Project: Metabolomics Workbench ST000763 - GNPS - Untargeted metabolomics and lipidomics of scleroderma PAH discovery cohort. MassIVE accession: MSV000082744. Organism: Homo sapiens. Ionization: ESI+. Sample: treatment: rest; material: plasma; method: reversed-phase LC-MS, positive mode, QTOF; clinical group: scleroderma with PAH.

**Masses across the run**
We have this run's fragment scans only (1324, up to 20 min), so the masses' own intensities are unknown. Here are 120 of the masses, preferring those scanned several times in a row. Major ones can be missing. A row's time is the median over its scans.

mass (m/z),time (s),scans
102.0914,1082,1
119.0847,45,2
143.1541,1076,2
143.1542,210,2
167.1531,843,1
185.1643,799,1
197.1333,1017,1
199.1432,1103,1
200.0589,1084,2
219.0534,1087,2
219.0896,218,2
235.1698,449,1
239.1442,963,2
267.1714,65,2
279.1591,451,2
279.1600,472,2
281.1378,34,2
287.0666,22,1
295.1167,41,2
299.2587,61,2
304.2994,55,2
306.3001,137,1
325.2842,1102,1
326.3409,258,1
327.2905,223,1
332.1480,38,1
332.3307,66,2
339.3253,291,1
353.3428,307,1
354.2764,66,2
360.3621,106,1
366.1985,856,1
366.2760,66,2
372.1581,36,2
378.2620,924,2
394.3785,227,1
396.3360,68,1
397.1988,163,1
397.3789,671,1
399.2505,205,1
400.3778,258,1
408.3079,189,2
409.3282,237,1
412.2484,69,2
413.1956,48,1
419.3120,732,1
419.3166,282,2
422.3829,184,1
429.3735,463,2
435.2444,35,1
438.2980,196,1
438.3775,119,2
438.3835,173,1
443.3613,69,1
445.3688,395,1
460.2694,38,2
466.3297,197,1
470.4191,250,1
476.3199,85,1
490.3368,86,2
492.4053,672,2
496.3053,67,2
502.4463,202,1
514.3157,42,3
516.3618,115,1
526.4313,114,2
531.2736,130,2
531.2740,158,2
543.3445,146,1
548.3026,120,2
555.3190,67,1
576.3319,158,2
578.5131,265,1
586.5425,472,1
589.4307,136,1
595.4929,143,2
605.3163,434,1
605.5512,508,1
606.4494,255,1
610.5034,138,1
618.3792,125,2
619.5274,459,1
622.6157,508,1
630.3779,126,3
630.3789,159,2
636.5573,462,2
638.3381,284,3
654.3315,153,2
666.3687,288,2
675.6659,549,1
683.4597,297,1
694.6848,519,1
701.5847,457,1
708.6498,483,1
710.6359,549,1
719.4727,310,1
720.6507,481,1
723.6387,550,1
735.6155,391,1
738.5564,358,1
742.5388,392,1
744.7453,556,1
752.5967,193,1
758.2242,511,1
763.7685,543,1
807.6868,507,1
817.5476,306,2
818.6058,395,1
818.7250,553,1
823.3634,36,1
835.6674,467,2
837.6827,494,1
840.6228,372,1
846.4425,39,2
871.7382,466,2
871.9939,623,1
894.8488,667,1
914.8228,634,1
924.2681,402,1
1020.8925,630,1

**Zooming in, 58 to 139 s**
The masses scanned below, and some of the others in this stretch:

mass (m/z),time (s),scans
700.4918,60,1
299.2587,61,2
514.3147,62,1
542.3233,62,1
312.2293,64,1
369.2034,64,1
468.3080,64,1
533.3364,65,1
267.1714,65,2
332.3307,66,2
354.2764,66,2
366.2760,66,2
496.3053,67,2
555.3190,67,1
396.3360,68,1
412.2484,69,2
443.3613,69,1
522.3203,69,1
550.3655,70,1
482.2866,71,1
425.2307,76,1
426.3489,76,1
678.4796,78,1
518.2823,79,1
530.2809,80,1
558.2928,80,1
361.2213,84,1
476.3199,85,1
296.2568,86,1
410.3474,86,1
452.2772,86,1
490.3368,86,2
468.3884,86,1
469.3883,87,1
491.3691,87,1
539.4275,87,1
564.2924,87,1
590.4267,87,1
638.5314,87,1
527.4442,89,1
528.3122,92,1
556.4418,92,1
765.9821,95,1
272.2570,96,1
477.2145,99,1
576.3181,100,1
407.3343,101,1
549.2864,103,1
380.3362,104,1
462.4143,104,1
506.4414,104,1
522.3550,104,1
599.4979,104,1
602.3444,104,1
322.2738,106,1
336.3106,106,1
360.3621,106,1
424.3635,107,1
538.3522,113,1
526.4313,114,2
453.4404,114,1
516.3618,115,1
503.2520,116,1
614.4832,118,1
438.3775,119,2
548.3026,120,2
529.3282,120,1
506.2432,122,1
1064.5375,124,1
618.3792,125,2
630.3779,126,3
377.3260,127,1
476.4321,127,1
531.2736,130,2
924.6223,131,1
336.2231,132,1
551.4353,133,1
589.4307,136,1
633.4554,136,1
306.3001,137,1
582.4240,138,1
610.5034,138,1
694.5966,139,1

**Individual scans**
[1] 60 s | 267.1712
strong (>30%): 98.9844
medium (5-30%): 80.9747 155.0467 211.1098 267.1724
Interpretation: Best structure, with high confidence: Tributyl phosphate, CCCCOP(=O)(OCCCC)OCCCC (C12H27O4P, [M+H]+). Confidence 0.92. Class: Organic phosphoric acids and derivatives.
Assigned peaks: 267.1724 = C12H28O4P+ precursor; 211.1098 = C8H20O4P+ (C4H8 lost); 155.0467 = C4H12O4P+; 98.9844 = H4O4P+; 80.9747 = H2O3P+
Possible structures for C12H27O4P [M+H]+ (probability): Tributyl phosphate, CCCCOP(=O)(OCCCC)OCCCC 92%; other 8%

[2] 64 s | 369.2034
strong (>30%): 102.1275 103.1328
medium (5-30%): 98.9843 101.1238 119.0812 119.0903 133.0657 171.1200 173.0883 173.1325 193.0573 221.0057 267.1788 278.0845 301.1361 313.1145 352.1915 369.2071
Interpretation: Small ions: 173.1325 C13H17+, 119.0812 C4H11N2O2+, 102.1275 C6H16N+.

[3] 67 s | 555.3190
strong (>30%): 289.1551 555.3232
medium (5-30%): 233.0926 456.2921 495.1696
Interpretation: Comes out with scan 1, and the two masses fit one molecule, C12H27O4P, as [M+H]+ there and [2M+Na]+ here. That would make the ion C24H54NaO8P2+.

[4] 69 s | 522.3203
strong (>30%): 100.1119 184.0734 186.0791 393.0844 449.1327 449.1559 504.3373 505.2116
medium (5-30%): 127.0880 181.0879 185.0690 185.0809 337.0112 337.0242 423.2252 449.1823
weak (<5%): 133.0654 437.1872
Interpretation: Tentative composition C25H49NO8P+. This scan alone may not settle the call.

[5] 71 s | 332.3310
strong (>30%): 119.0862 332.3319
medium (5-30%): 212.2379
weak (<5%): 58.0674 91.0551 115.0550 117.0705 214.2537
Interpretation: Ion formula C23H42N+; adduct and structure open. Confidence 1.00. Class: Benzene and substituted derivatives.
Assigned peaks: 332.3319 = C23H42N+ precursor; 214.2537 = C14H32N+; 212.2379 = C14H30N+; 119.0862 = C9H11+; 117.0705 = C9H9+; 91.0551 = C7H7+

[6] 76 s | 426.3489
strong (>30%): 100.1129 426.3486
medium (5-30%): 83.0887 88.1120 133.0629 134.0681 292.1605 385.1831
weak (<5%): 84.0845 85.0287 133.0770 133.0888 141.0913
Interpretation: Small ions: 100.1129 C6H14N+, 88.1120 C5H14N+. Formula candidates: C27H44N3O+, score 0.17.

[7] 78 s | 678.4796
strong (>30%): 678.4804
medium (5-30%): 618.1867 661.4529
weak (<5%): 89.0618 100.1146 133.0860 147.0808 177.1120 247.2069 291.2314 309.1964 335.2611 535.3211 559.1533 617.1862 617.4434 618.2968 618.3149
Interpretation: Ion C35H68NO11+, likely [M+NH4]+ of C35H64O11; structure open. Confidence 0.93.
Assigned peaks: 678.4804 = C35H68NO11+ precursor; 661.4529 = C35H65O11+ (NH3 lost); 335.2611 = C24H33N+•; 291.2314 = C19H31O2+; 247.2069 = C17H27O+; 177.1120 = C8H17O4+; 147.0808 = C10H11O+; 133.0860 = C6H13O3+
Possible structures for C35H64O11 [M+NH4]+ (probability): CCCCCCCCCc1ccc(OCCOCCOCCOCCOCCOCCOCCOCCOCCOCCO)cc1 42%; CCCCCCCCCc1ccccc1OCCOCCOCCOCCOCCOCCOCCOCCOCCOCCO 10%; CCCCCCC(C)(C)c1ccc(OCCOCCOCCOCCOCCOCCOCCOCCOCCOCCO)cc1 6%; CCC(C)CCC(CC)c1ccc(OCCOCCOCCOCCOCCOCCOCCOCCOCCOCCO)cc1 5%; CC(C)CCCCCCc1ccc(OCCOCCOCCOCCOCCOCCOCCOCCOCCOCCO)cc1 4%; other 33%

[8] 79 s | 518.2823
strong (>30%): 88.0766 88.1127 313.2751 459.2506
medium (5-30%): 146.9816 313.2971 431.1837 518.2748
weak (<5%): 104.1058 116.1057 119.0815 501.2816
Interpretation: Small ions: 88.1127 C5H14N+, 88.0766 C4H10NO+.

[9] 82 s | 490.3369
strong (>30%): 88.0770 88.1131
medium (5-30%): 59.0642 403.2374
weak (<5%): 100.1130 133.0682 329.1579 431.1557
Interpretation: Small ions: 88.1131 C5H14N+, 88.0770 C4H10NO+. Formula candidates: C25H48NO8+, score 0.39.

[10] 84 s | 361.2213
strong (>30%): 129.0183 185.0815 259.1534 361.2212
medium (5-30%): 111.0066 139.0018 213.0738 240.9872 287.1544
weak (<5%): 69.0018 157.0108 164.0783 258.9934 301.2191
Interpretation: [M+H]+, C18H32O7, C(C)CCOC(=O)CC(O)(CC(=O)OCCCC)C(=O)OCCCC, Tributyl citrate [level 2]. Compound class: Organic acids and derivatives / Carboxylic acids and derivatives.
Assigned peaks: 361.2212 = C18H33O7+ precursor; 259.1534 = C13H23O5+; 185.0815 = C9H13O4+; 129.0183 = C5H5O4+

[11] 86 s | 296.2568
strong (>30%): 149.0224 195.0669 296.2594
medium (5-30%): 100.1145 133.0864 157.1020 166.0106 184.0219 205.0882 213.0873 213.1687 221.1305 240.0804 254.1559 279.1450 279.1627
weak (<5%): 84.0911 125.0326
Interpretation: Ion formula C18H34NO2+; adduct and structure open. This scan alone may not settle the call. Much of the strong signal is not assigned to this ion.

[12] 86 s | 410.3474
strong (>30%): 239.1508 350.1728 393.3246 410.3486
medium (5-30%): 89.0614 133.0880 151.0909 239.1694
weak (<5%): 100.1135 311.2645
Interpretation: Ion formula C21H48NO6+; adduct and structure open. This scan alone may not settle the call.

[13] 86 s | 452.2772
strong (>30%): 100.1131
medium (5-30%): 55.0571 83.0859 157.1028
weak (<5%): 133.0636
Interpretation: Small ions: 100.1131 C6H14N+, 83.0859 C6H11+. Formula candidates: C21H43NO7P+, score 0.20.

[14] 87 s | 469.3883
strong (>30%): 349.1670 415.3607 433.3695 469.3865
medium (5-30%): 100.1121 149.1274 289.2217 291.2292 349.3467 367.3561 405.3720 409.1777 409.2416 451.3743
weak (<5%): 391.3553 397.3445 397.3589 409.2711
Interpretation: Ion C28H53O5+, likely [M+H]+ of C28H52O5; structure open. Confidence 0.84.
Assigned peaks: 469.3865 = C28H53O5+ precursor; 433.3695 = C28H49O3+ (2 H2O lost); 415.3607 = C28H47O2+ (3 H2O lost); 405.3720 = C27H49O2+ (CH2O2 + H2O lost); 397.3445 = C28H45O+; 391.3553 = C26H47O2+ (C2H6O3 lost); 367.3561 = C24H47O2+; 349.3467 = C24H45O+

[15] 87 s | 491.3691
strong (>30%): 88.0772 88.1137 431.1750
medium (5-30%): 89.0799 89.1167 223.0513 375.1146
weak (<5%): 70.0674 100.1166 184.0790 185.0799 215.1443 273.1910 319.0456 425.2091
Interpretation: Comes out with scan 14, and the two masses fit one molecule, C28H52O5, as [M+H]+ there and [M+Na]+ here. That would make the ion C28H52NaO5+.

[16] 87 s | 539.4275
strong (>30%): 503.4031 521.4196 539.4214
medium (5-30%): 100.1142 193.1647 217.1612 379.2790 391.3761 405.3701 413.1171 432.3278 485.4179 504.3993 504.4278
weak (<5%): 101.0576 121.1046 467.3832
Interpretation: Tentative composition C32H59O6+. This scan alone may not settle the call. Confidence 0.65.
Assigned peaks: 521.4196 = C32H57O5+ (H2O lost); 485.4179 = C29H57O5+ (C3H2O lost)

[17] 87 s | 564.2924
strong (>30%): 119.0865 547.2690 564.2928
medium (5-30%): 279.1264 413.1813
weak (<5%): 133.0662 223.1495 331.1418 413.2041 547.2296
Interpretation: Tentative composition C33H42NO7+. Confidence 0.57.
Assigned peaks: 564.2928 = C33H42NO7+ precursor; 547.2690 = C33H39O7+ (NH3 lost); 119.0865 = C9H11+

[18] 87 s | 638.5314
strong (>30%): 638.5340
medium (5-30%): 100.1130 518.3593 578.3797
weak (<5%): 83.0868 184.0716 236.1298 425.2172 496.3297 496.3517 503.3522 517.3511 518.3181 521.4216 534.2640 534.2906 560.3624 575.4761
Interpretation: Small ions: 100.1130 C6H14N+, 83.0868 C6H11+.

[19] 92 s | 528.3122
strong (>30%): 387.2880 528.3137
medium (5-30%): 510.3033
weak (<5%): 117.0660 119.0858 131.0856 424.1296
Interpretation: Losses from the precursor: H2O to 510.3033. Small ions: 131.0856 C10H11+, 119.0858 C9H11+. Formula candidates: C22H46N3O11+, score 0.16.

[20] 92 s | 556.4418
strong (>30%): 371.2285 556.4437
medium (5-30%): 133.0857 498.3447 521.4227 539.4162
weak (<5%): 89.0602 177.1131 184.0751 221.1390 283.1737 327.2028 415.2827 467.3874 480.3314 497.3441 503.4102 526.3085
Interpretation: Tentatively Octaethylene glycol monododecyl ether, CCCCCCCCCCCCOCCOCCOCCOCCOCCOCCOCCOCCO or a related isomer (C28H58O9, [M+NH4]+). Confidence 0.60. Class: Organooxygen compounds.
Assigned peaks: 556.4437 = C28H62NO9+ precursor; 539.4162 = C28H59O9+ (NH3 lost); 371.2285 = C16H35O9+; 327.2028 = C14H31O8+; 221.1390 = C10H21O5+; 177.1131 = C8H17O4+; 133.0857 = C6H13O3+; 89.0602 = C4H9O2+

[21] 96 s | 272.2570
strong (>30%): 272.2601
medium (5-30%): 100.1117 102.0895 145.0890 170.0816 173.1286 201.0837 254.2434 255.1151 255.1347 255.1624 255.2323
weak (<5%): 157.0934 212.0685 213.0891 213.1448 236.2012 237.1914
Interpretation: Tentative composition C16H34NO2+. This scan alone may not settle the call.

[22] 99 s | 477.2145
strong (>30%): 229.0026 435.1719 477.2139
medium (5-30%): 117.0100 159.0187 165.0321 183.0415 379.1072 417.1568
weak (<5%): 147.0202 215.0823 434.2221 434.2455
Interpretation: Tentative composition C22H39O7P2+. Confidence 0.74. Class: Benzene and substituted derivatives.
Assigned peaks: 477.2139 = C22H39O7P2+ precursor; 435.1719 = C19H33O7P2+ (C3H6 lost); 417.1568 = C19H31O6P2+ (C3H8O lost); 379.1072 = C15H25O7P2+ (C7H14 lost); 229.0026 = C5H11O6P2+; 165.0321 = C5H10O4P+

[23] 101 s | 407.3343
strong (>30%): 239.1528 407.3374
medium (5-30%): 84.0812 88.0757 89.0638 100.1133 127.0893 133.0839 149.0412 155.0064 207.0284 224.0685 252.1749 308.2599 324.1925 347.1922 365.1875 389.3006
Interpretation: Small ions: 100.1133 C6H14N+, 88.0757 C4H10NO+, 84.0812 C5H10N+. Possible markers: 84.0812 (lysine or pipecolate immonium).

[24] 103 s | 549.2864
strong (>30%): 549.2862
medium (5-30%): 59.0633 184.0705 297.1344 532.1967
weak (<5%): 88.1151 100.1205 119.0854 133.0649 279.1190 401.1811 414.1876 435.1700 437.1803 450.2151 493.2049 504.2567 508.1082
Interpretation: Small ions: 119.0854 C9H11+.

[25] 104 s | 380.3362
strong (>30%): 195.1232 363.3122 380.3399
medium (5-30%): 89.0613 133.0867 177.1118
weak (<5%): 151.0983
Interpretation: [M+NH4]+ of C20H42O5; probably 3,6,9,12-Tetraoxatetracosan-1-ol, CCCCCCCCCCCCOCCOCCOCCOCCO or a near isomer. Confidence 0.79. Class: Organooxygen compounds.
Assigned peaks: 380.3399 = C20H46NO5+ precursor; 363.3122 = C20H43O5+ (NH3 lost); 195.1232 = C8H19O5+

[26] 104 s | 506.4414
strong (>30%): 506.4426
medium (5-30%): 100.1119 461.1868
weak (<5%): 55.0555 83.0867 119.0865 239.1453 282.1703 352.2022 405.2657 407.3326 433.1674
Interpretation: Small ions: 119.0865 C9H11+, 100.1119 C6H14N+, 83.0867 C6H11+.

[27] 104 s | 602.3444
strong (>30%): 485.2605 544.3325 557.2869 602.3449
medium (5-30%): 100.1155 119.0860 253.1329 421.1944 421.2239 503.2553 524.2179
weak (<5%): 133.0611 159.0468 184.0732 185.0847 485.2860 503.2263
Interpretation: Losses from the precursor: C2H7N to 557.2869. Small ions: 119.0860 C9H11+.

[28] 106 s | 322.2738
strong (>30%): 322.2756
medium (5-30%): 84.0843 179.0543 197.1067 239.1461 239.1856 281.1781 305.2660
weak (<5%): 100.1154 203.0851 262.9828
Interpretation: Tentative composition C20H36NO2+.

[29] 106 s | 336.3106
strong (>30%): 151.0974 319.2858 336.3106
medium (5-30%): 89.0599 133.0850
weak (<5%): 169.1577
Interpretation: [M+NH4]+ of C18H38O4; probably Triethylene Glycol Monododecyl Ether, CCCCCCCCCCCCOCCOCCOCCO or a near isomer. Confidence 0.80. Class: Organooxygen compounds.
Assigned peaks: 336.3106 = C18H42NO4+ precursor; 319.2858 = C18H39O4+ (NH3 lost); 151.0974 = C6H15O4+

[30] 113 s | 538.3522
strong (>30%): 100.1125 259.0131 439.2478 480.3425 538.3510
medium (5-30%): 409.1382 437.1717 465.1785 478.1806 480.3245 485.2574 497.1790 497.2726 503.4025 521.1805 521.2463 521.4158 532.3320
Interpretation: Small ions: 100.1125 C6H14N+. Formula candidates: C26H53NO8P+, score 0.20.

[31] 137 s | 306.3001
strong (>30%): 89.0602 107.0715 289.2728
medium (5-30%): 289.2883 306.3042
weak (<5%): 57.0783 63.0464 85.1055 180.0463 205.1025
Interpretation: Ion C17H40NO3+, likely [M+NH4]+ of C17H36O3; structure open. Confidence 0.94. Class: Organooxygen compounds.
Assigned peaks: 306.3042 = C17H40NO3+ precursor; 289.2728 = C17H37O3+ (NH3 lost); 107.0715 = C4H11O3+
Possible structures for C17H36O3 [M+NH4]+ (probability): 2-(2-tridecoxyethoxy)ethanol, CCCCCCCCCCCCCOCCOCCO 44%; 2-[2-(11-methyldodecoxy)ethoxy]ethanol, CC(C)CCCCCCCCCCOCCOCCO 3%; other 53%

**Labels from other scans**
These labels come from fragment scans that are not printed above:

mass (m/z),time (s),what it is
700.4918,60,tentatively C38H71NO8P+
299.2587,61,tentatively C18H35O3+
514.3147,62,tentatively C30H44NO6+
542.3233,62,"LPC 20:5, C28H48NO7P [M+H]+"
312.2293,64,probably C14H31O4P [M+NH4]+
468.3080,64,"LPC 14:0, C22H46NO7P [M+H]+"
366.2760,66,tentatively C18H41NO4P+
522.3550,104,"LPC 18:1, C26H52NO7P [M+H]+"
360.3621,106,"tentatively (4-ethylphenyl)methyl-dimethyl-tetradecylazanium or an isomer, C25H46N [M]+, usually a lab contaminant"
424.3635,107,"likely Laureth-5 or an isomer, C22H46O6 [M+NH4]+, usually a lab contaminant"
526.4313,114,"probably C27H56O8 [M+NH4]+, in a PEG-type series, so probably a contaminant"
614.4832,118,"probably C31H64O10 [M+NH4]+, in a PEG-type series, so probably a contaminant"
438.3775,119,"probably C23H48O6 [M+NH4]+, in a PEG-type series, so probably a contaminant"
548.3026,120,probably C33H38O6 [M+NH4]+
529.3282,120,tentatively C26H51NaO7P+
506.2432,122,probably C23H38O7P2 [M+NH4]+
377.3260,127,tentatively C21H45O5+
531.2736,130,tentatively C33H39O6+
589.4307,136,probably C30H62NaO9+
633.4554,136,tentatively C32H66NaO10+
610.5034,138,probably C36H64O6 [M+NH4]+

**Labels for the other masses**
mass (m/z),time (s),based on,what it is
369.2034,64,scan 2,unlabelled
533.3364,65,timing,"probably [2M+H]+ of the molecule that gives 267.1714 (Tributyl phosphate), usually a lab contaminant"
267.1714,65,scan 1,"Tributyl phosphate, C12H27O4P [M+H]+, usually a lab contaminant"
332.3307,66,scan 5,C23H42N+
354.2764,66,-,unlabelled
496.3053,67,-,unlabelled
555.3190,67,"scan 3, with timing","probably [2M+Na]+ of the molecule that gives 267.1714 (Tributyl phosphate), usually a lab contaminant"
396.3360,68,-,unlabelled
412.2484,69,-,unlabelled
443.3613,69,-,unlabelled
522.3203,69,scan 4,tentatively C25H49NO8P+
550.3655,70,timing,"probably [2M+NH4]+ of the molecule that gives 267.1714 (Tributyl phosphate), usually a lab contaminant"
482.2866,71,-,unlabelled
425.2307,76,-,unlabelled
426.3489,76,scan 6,unlabelled
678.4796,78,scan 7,probably C35H64O11 [M+NH4]+
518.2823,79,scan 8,unlabelled
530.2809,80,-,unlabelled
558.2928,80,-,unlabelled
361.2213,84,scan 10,"putatively Tributyl citrate, C18H32O7 [M+H]+, usually a lab contaminant"
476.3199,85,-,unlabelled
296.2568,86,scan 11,probably C18H34NO2+ (the spectrum may be mixed)
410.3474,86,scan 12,probably C21H48NO6+
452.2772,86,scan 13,unlabelled
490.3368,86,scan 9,unlabelled
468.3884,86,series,"probably a PEG-type polymer or detergent, in a series 44.026 Da apart in neutral mass"
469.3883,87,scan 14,probably C28H52O5 [M+H]+
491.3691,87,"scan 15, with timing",probably [M+Na]+ of the molecule that gives 469.3883 (C28H52O5)
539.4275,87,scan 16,tentatively C32H59O6+
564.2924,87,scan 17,tentatively C33H42NO7+
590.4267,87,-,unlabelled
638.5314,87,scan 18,unlabelled
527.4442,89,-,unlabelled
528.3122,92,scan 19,unlabelled
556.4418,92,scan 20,"tentatively Octaethylene glycol monododecyl ether or an isomer, C28H58O9 [M+NH4]+, usually a lab contaminant"
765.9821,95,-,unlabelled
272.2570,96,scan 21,tentatively C16H34NO2+
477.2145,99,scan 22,tentatively C22H39O7P2+
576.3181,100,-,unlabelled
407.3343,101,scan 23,unlabelled
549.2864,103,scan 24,unlabelled
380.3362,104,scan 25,"likely 3,6,9,12-Tetraoxatetracosan-1-ol or an isomer, C20H42O5 [M+NH4]+, usually a lab contaminant"
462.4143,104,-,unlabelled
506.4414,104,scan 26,unlabelled
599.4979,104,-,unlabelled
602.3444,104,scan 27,unlabelled
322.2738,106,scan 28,tentatively C20H36NO2+
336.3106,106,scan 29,"likely Triethylene Glycol Monododecyl Ether or an isomer, C18H38O4 [M+NH4]+, usually a lab contaminant"
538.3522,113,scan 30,unlabelled
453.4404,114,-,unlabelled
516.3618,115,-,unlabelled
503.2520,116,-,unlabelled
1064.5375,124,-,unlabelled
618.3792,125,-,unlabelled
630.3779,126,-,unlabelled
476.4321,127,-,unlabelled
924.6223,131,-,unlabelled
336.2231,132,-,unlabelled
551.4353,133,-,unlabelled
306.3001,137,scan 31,"probably C17H36O3 [M+NH4]+, in a PEG-type series, so probably a contaminant"
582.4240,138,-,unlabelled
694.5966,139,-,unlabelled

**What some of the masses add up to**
- At 65 s, 4 masses probably come from one molecule, Tributyl phosphate (C12H27O4P), usually a lab contaminant: 267.1714 [M+H]+, 533.3364 [2M+H]+, 555.3190 [2M+Na]+ and 550.3655 [2M+NH4]+.
- At 87 s, 2 masses probably come from one molecule, C28H52O5: 469.3883 [M+H]+ and 491.3691 [M+Na]+.